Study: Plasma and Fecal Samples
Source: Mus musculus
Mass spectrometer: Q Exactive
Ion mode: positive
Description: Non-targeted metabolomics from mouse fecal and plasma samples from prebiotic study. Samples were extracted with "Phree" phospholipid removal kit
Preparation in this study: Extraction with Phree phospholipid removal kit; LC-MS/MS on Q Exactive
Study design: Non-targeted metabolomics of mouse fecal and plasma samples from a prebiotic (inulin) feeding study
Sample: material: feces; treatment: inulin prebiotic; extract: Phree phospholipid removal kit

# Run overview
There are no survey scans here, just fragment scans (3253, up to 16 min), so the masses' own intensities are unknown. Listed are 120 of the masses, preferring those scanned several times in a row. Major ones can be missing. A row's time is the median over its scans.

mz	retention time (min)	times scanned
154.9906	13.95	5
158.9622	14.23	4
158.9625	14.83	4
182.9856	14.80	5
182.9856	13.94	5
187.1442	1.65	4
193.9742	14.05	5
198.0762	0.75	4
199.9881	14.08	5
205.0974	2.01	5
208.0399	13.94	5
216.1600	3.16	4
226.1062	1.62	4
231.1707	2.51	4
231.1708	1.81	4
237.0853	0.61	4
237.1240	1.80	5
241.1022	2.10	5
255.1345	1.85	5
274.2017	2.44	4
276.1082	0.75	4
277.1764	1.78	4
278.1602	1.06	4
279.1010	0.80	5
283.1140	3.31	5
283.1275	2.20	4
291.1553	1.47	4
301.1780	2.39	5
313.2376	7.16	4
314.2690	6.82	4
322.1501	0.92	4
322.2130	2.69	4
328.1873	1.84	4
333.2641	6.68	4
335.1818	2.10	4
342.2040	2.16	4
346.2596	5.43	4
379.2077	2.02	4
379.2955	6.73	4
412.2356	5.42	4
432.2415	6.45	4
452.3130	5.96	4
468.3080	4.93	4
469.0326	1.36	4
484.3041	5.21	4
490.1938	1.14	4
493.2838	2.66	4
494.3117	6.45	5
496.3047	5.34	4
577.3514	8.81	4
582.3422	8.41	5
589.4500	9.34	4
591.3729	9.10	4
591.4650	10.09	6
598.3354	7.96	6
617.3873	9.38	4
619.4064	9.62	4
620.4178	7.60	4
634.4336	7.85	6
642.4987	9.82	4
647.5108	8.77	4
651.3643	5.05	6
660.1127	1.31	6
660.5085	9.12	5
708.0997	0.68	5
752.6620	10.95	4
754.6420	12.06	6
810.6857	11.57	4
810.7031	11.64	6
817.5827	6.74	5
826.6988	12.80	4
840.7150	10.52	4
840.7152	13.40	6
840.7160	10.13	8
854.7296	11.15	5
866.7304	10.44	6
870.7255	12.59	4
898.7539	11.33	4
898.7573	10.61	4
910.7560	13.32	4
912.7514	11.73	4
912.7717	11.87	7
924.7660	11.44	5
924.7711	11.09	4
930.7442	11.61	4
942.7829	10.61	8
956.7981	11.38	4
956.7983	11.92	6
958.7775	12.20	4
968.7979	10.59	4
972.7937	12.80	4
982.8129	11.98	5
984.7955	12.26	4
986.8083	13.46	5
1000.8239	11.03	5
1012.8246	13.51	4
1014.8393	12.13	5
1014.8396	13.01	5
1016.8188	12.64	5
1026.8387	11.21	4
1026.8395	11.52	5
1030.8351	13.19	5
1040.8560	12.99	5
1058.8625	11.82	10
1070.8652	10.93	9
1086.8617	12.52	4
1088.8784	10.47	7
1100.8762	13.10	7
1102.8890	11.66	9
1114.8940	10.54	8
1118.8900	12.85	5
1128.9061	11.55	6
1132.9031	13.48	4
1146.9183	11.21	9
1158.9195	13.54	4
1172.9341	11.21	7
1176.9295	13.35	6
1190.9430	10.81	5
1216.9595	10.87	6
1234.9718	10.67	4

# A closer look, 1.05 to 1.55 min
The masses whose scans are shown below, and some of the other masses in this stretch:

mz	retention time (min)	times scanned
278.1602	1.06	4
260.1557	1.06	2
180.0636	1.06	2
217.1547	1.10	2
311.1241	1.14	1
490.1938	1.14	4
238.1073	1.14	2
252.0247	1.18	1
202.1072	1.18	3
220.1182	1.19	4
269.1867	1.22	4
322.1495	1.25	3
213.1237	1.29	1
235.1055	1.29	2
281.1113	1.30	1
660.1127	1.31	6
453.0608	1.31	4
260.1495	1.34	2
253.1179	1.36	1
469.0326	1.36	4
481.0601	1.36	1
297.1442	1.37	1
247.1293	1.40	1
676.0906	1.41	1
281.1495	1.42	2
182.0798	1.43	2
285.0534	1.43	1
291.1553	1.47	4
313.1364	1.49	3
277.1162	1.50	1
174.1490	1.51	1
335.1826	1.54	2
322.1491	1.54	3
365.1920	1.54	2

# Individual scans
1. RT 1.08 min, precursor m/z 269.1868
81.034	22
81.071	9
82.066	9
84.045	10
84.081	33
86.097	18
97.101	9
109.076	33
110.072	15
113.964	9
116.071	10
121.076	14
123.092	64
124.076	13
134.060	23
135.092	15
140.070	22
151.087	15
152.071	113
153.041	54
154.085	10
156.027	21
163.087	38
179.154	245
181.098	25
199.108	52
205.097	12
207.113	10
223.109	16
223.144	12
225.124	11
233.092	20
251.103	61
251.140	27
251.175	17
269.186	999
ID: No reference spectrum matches. Candidate ion formulas, none certain: C14H25N2O3+ 0.79. The first would be C14H24N2O3 as [M+H]+. Under C14H25N2O3+: peaks explained: 251.175 C14H23N2O2+, 225.124 C11H17N2O3+, 223.144 C12H19N2O2+, 207.113 C11H15N2O2+, 199.108 C9H15N2O3+, 181.098 C9H13N2O2+, 179.154 C11H19N2+, 152.071 C8H10NO2+, 151.087 C8H11N2O+, 140.070 C7H10NO2+, 135.092 C8H11N2+, 134.060 C8H8NO+, 124.076 C7H10NO+, 123.092 C7H11N2+, 121.076 C7H9N2+, 116.071 C5H10NO2+, 109.076 C6H9N2+, 86.097 C5H12N+, 84.081 C5H10N+, 84.045 C4H6NO+, 81.034 C5H5O+.

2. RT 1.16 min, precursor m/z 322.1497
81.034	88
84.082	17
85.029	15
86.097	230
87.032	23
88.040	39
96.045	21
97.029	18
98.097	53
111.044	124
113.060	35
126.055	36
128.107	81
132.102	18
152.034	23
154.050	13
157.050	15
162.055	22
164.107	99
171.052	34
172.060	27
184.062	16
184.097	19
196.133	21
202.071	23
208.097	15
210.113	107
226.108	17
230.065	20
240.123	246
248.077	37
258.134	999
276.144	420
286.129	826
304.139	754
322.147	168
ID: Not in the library, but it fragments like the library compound (CC(C)(C)C(N)C(=O)OCC(=O)C(O)C(O)C(O)CO) offset by +27.9949 = +CO. (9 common, 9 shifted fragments) That gives C13H23NO8 ([M+H]+). The link is tentative.
Peak assignments:
84.082 = C5H10N+
85.029 = C4H5O2+
86.097 = C5H12N+
97.029 = C5H5O2+
98.097 = C6H12N+
128.107 = C7H14NO+
132.102 = C6H14NO2+
164.107 = C10H14NO+
210.113 = C11H16NO3+
240.123 = C12H18NO4+
258.134 = C12H20NO5+ (loss of CH2O2 + H2O)
276.144 = C12H22NO6+ (loss of CH2O2)
286.129 = C13H20NO6+ (loss of 2 H2O)
304.139 = C13H22NO7+ (loss of H2O)
322.147 = precursor

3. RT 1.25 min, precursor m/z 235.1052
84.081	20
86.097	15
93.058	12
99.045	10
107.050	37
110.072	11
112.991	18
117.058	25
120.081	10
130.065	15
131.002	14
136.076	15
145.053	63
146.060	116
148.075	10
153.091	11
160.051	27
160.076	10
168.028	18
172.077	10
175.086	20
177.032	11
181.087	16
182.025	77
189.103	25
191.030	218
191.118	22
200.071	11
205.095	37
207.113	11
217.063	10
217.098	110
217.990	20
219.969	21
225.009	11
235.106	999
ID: Composition C10H16N2NaO3+; not identified further. This ion alone may not settle the call.

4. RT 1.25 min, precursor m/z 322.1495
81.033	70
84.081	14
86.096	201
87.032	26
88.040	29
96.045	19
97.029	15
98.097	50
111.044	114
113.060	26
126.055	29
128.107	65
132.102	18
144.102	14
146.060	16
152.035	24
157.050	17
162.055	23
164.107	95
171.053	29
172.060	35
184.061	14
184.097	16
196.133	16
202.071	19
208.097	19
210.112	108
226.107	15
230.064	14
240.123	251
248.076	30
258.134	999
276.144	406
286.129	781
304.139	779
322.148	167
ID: Level 3: related to the [M+H]+ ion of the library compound, CC(C)(C)C(N)C(=O)OCC(=O)C(O)C(O)C(O)CO, with +CO (+27.9949 Da). 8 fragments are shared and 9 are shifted. So [M+H]+ of C13H23NO8. The formula is firmer than the structure.
Peak assignments:
84.081 = C5H10N+
86.096 = C5H12N+
97.029 = C5H5O2+
98.097 = C6H12N+
128.107 = C7H14NO+
132.102 = C6H14NO2+
144.102 = C7H14NO2+
164.107 = C10H14NO+
210.112 = C11H16NO3+
240.123 = C12H18NO4+
258.134 = C12H20NO5+ (loss of CH2O2 + H2O)
276.144 = C12H22NO6+ (loss of CH2O2)
286.129 = C13H20NO6+ (loss of 2 H2O)
304.139 = C13H22NO7+ (loss of H2O)
322.148 = precursor

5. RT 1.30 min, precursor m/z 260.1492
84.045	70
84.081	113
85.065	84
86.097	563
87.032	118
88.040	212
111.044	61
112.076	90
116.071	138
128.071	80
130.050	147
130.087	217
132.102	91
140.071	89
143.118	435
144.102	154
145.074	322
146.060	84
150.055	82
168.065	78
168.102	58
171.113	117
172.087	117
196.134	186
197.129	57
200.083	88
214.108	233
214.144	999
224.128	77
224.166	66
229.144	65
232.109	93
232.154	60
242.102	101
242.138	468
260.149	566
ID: Best ion formula, uncertain: C12H22NO5+. Likely class: Carboxylic acids and derivatives.
Peak assignments:
84.045 = C4H6NO+
84.081 = C5H10N+
85.065 = C5H9O+
86.097 = C5H12N+
88.040 = C3H6NO2+
111.044 = C6H7O2+
112.076 = C6H10NO+
116.071 = C5H10NO2+
128.071 = C6H10NO2+
130.050 = C5H8NO3+
130.087 = C6H12NO2+
132.102 = C6H14NO2+
140.071 = C7H10NO2+
144.102 = C7H14NO2+
146.060 = C9H8NO+
168.102 = C9H14NO2+ (loss of C3H8O3)
196.134 = C11H18NO2+ (loss of CH2O2 + H2O)
214.108 = C10H16NO4+ (loss of C2H6O)
214.144 = C11H20NO3+ (loss of CH2O2)
224.128 = C12H18NO3+ (loss of 2 H2O)
232.154 = C11H22NO4+ (loss of CO)
242.138 = C12H20NO4+ (loss of H2O)
260.149 = precursor

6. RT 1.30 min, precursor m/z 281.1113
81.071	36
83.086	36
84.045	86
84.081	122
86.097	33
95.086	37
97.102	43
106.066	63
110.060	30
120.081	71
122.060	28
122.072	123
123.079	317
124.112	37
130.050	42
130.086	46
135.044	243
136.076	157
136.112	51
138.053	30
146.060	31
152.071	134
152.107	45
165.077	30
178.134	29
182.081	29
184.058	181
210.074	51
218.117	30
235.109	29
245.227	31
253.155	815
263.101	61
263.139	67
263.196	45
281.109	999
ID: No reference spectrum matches. No confident formula. By mass alone: 152.071 C8H10NO2+, 136.076 C8H10NO+, 130.050 C5H8NO3+, 122.072 C6H8N3+, 120.081 C8H10N+, 106.066 C7H8N+, 97.102 C7H13+, 84.081 C5H10N+, 84.045 C4H6NO+. Often a marker: 136.076 (tyrosine immonium), 84.081 (lysine or pipecolate immonium); isomers are possible.

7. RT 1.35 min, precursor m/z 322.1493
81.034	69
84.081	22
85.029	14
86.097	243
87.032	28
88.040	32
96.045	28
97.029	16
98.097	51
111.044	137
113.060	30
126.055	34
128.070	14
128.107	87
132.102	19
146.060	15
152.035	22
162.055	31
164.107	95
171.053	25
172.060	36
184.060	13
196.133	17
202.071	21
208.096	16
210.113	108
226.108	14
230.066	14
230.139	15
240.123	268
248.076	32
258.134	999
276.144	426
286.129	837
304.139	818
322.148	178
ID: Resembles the [M+H]+ spectrum of a known compound (CC(C)(C)C(N)C(=O)OCC(=O)C(O)C(O)C(O)CO, m/z 294.1547); the precursor differs by +CO. 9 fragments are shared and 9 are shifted. Formula C13H23NO8, [M+H]+. The scaffold is a hypothesis.
Peak assignments:
84.081 = C5H10N+
85.029 = C4H5O2+
86.097 = C5H12N+
97.029 = C5H5O2+
98.097 = C6H12N+
128.107 = C7H14NO+
132.102 = C6H14NO2+
164.107 = C10H14NO+
210.113 = C11H16NO3+
230.139 = C11H20NO4+ (loss of C2H4O4)
240.123 = C12H18NO4+
258.134 = C12H20NO5+ (loss of CH2O2 + H2O)
276.144 = C12H22NO6+ (loss of CH2O2)
286.129 = C13H20NO6+ (loss of 2 H2O)
304.139 = C13H22NO7+ (loss of H2O)
322.148 = precursor

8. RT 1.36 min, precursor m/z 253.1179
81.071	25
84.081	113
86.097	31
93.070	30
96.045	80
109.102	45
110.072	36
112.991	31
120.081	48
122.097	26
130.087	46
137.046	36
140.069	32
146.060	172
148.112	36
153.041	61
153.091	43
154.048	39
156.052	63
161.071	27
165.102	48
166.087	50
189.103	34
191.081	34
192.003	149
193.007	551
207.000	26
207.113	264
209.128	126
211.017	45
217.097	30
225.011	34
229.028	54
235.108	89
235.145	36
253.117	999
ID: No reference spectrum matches. No confident formula. Neutral losses: H2O to 235.108, CO2 to 209.128, CH2O2 to 207.113. By mass alone: 148.112 C10H14N+, 130.087 C6H12NO2+, 120.081 C8H10N+, 110.072 C5H8N3+, 109.102 C8H13+, 96.045 C5H6NO+, 93.070 C7H9+, 86.097 C5H12N+, 84.081 C5H10N+. Often a marker: 84.081 (lysine or pipecolate immonium); isomers are possible.

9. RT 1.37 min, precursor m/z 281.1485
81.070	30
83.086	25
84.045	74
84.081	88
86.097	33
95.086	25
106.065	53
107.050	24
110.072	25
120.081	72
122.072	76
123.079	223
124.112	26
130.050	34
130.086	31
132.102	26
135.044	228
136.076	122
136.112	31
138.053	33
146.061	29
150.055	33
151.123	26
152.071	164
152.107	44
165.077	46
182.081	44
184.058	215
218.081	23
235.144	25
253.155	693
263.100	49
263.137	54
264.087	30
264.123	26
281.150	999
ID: Likely formula C14H20N2O4 ([M+H]+, ion C14H21N2O4+).
Peak assignments:
81.070 = C6H9+
84.045 = C4H6NO+
84.081 = C5H10N+
86.097 = C5H12N+
106.065 = C7H8N+
120.081 = C8H10N+
130.050 = C5H8NO3+
130.086 = C6H12NO2+
135.044 = C8H7O2+
136.076 = C8H10NO+
136.112 = C9H14N+
146.061 = C9H8NO+
150.055 = C8H8NO2+
152.071 = C8H10NO2+
152.107 = C9H14NO+
182.081 = C9H12NO3+ (loss of C5H9NO)
253.155 = C13H21N2O3+ (loss of CO)
281.150 = precursor
Ranked candidates for C14H20N2O4 [M+H]+:
2-(5-aminopentanoylamino)-3-(4-hydroxyphenyl)propanoic acid, NCCCCC(=O)NC(Cc1ccc(O)cc1)C(=O)O (0.11)
6-amino-2-[[carboxy(phenyl)methyl]amino]hexanoic acid, NCCCCC(NC(C(=O)O)c1ccccc1)C(=O)O (0.07)
something else (0.82)

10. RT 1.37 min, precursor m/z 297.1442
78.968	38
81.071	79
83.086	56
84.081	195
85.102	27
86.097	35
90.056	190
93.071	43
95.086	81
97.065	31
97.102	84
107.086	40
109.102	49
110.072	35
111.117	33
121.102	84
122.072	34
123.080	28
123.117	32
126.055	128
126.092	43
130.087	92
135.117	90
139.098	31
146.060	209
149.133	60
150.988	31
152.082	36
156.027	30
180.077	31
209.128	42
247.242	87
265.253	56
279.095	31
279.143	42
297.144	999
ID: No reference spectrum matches. Candidate ion formulas, none certain: C14H21N2O5+ 0.44. By mass alone: 152.082 C7H10N3O+, 139.098 C6H11N4+, 135.117 C10H15+, 130.087 C6H12NO2+, 126.092 C7H12NO+, 126.055 C6H8NO2+, 123.117 C9H15+, 111.117 C8H15+, 109.102 C8H13+, 107.086 C8H11+, 97.102 C7H13+, 97.065 C6H9O+, 95.086 C7H11+, 93.071 C7H9+, 90.056 C3H8NO2+, 86.097 C5H12N+, 85.102 C6H13+, 84.081 C5H10N+, 83.086 C6H11+, 81.071 C6H9+. Often a marker: 86.097 (leucine or isoleucine immonium), 84.081 (lysine or pipecolate immonium); isomers are possible.

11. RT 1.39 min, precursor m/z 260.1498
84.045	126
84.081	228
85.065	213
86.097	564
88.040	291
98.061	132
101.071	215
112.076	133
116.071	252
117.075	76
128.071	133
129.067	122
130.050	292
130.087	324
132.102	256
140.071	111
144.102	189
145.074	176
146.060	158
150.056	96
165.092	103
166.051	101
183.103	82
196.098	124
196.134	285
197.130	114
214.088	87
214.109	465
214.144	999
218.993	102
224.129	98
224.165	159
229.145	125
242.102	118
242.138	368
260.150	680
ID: Best ion formula, uncertain: C12H22NO5+. Likely class: Carboxylic acids and derivatives.
Peak assignments:
84.045 = C4H6NO+
84.081 = C5H10N+
85.065 = C5H9O+
86.097 = C5H12N+
88.040 = C3H6NO2+
98.061 = C5H8NO+
112.076 = C6H10NO+
116.071 = C5H10NO2+
128.071 = C6H10NO2+
130.050 = C5H8NO3+
130.087 = C6H12NO2+
132.102 = C6H14NO2+
140.071 = C7H10NO2+
144.102 = C7H14NO2+
146.060 = C9H8NO+
165.092 = C10H13O2+
196.098 = C10H14NO3+
196.134 = C11H18NO2+ (loss of CH2O2 + H2O)
214.109 = C10H16NO4+ (loss of C2H6O)
214.144 = C11H20NO3+ (loss of CH2O2)
224.129 = C12H18NO3+ (loss of 2 H2O)
242.138 = C12H20NO4+ (loss of H2O)
260.150 = precursor

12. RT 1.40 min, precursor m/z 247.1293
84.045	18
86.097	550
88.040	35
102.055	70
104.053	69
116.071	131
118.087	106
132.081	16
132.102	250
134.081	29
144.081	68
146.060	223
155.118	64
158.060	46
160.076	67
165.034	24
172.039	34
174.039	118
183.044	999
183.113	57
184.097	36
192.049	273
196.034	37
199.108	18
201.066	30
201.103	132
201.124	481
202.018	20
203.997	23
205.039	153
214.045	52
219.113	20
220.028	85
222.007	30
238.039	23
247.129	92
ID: Likely formula C10H18N2O5 ([M+H]+, ion C10H19N2O5+). Likely class: Carboxylic acids and derivatives.
Peak assignments:
86.097 = C5H12N+
102.055 = C4H8NO2+
116.071 = C5H10NO2+
118.087 = C5H12NO2+
132.102 = C6H14NO2+
146.060 = C9H8NO+
155.118 = C8H15N2O+ (loss of C2H4O4)
158.060 = C10H8NO+
183.113 = C9H15N2O2+ (loss of CH2O2 + H2O)
201.124 = C9H17N2O3+ (loss of CH2O2)
247.129 = precursor
Ranked candidates for C10H18N2O5 [M+H]+:
Asp-Ile, CCC(C)C(NC(=O)C(N)CC(=O)O)C(=O)O (0.19)
beta-Aspartylleucine, CC(C)CC(NC(=O)CC(N)C(=O)O)C(=O)O (0.07)
Leu-Asp, CC(C)CC(N)C(=O)NC(CC(=O)O)C(=O)O (0.06)
aspartylleucine, CC(C)CC(NC(=O)C(N)CC(=O)O)C(=O)O (0.05)
beta-Asp-Ile, CCC(C)C(NC(=O)CC(N)C(=O)O)C(=O)O (0.04)
something else (0.59)

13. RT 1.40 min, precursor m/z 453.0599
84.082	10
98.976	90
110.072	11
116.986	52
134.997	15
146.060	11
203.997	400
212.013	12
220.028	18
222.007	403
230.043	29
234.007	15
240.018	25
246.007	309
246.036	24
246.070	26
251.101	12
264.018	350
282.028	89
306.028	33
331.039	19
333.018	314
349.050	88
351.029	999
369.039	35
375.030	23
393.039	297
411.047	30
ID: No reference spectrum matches. Candidate ion formulas, none certain: C18H17N2O10S+ 0.60. The first would be C18H16N2O10S as [M+H]+. Under C18H17N2O10S+: fragment formulas: 393.039 C16H13N2O8S+, 351.029 C14H11N2O7S+, 349.050 C15H13N2O6S+, 333.018 C14H9N2O6S+, 282.028 C8H12NO8S+, 264.018 C8H10NO7S+, 246.007 C8H8NO6S+, 222.007 C6H8NO6S+, 203.997 C6H6NO5S+, 98.976 H3O4S+. Neutral losses: C2H4O2 to 393.039.

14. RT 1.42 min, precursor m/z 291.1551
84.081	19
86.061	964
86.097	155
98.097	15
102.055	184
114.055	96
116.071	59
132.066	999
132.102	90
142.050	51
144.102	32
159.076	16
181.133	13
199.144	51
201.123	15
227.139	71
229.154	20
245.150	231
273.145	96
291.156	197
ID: Likely formula C12H22N2O6 ([M+H]+, ion C12H23N2O6+). Likely class: Carboxylic acids and derivatives.
Peak assignments:
86.061 = C4H8NO+
86.097 = C5H12N+
102.055 = C4H8NO2+
114.055 = C5H8NO2+
116.071 = C5H10NO2+
132.066 = C5H10NO3+
132.102 = C6H14NO2+
142.050 = C6H8NO3+
199.144 = C10H19N2O2+ (loss of C2H4O4)
227.139 = C11H19N2O3+ (loss of CH2O2 + H2O)
245.150 = C11H21N2O4+ (loss of CH2O2)
273.145 = C12H21N2O5+ (loss of H2O)
291.156 = precursor
Ranked candidates for C12H22N2O6 [M+H]+:
CCC(C)C(NC(=O)CNC(C(=O)O)C(C)O)C(=O)O (in silico) (0.07)
CC(C)CC(NC(=O)CNC(C(=O)O)C(C)O)C(=O)O (in silico) (0.06)
something else (0.87)

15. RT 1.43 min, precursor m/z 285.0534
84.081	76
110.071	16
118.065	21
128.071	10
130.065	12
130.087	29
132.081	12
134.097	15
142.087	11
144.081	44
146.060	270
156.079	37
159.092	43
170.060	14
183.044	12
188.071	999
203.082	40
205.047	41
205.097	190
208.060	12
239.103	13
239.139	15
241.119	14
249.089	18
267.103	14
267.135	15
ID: Tentatively 3-(1H-indol-3-yl)-2-(sulfoamino)propanoic acid, O=C(O)C(Cc1c[nH]c2ccccc12)NS(=O)(=O)O (C11H12N2O5S, [M+H]+).
Peak assignments:
84.081 = C5H10N+
144.081 = C10H10N+
146.060 = C9H8NO+
159.092 = C10H11N2+
188.071 = C11H10NO2+ (loss of H3NO3S)
205.097 = C11H13N2O2+ (loss of SO3)
Ranked candidates for C11H12N2O5S [M+H]+:
3-(1H-indol-3-yl)-2-(sulfoamino)propanoic acid, O=C(O)C(Cc1c[nH]c2ccccc12)NS(=O)(=O)O (0.69)
something else (0.31)

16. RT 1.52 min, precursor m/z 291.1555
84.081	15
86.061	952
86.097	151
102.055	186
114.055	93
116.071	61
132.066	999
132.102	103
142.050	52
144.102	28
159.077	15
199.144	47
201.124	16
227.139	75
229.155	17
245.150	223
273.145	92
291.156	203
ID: Likely formula C12H22N2O6 ([M+H]+, ion C12H23N2O6+). Likely class: Carboxylic acids and derivatives.
Peak assignments:
86.061 = C4H8NO+
86.097 = C5H12N+
102.055 = C4H8NO2+
114.055 = C5H8NO2+
116.071 = C5H10NO2+
132.066 = C5H10NO3+
132.102 = C6H14NO2+
142.050 = C6H8NO3+
199.144 = C10H19N2O2+ (loss of C2H4O4)
227.139 = C11H19N2O3+ (loss of CH2O2 + H2O)
245.150 = C11H21N2O4+ (loss of CH2O2)
273.145 = C12H21N2O5+ (loss of H2O)
291.156 = precursor
Ranked candidates for C12H22N2O6 [M+H]+:
CCC(C)C(NC(=O)CNC(C(=O)O)C(C)O)C(=O)O (in silico) (0.07)
CC(C)CC(NC(=O)CNC(C(=O)O)C(C)O)C(=O)O (in silico) (0.06)
something else (0.87)

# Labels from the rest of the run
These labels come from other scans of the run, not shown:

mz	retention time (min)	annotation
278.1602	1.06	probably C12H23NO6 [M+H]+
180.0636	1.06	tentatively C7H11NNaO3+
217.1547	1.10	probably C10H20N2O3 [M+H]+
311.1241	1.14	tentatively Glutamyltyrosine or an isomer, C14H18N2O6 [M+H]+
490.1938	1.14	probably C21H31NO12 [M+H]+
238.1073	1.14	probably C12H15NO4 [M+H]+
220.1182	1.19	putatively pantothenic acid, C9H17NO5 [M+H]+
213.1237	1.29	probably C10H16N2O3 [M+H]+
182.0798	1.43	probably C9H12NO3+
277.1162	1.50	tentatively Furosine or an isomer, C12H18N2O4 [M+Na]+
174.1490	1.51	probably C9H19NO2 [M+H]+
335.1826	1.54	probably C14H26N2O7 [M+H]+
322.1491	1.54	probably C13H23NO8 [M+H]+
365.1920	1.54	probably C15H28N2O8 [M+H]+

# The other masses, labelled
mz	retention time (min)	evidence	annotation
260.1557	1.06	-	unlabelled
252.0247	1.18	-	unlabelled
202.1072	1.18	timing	probably [M+H-H2O]+ of the molecule that gives 220.1182 (putatively pantothenic acid)
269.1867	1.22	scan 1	unlabelled
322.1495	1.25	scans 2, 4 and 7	probably C13H23NO8 [M+H]+
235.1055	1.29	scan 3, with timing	probably [M+Na]+ of the molecule that gives 213.1237 (C10H16N2O3)
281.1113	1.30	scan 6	unlabelled
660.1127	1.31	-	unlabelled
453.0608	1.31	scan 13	unlabelled
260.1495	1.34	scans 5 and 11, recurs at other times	tentatively C12H22NO5+ (perhaps background, or a peak's tail)
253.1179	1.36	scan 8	unlabelled
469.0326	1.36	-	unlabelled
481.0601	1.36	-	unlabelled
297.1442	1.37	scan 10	unlabelled
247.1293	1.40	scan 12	probably C10H18N2O5 [M+H]+
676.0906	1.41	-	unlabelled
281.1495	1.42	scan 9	probably C14H20N2O4 [M+H]+
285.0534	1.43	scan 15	tentatively 3-(1H-indol-3-yl)-2-(sulfoamino)propanoic acid, C11H12N2O5S [M+H]+
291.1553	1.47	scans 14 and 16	probably C12H22N2O6 [M+H]+
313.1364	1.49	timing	probably [M+Na]+ of the molecule that gives 291.1553 (C12H22N2O6)

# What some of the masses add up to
- At 1.19 min, 2 masses probably come from one molecule, putatively pantothenic acid (C9H17NO5): 220.1182 [M+H]+ and 202.1072 [M+H-H2O]+.
- At 1.29 min, 2 masses probably come from one molecule, C10H16N2O3: 213.1237 [M+H]+ and 235.1055 [M+Na]+.
- At 1.47 min, 2 masses probably come from one molecule, C12H22N2O6: 291.1553 [M+H]+ and 313.1364 [M+Na]+.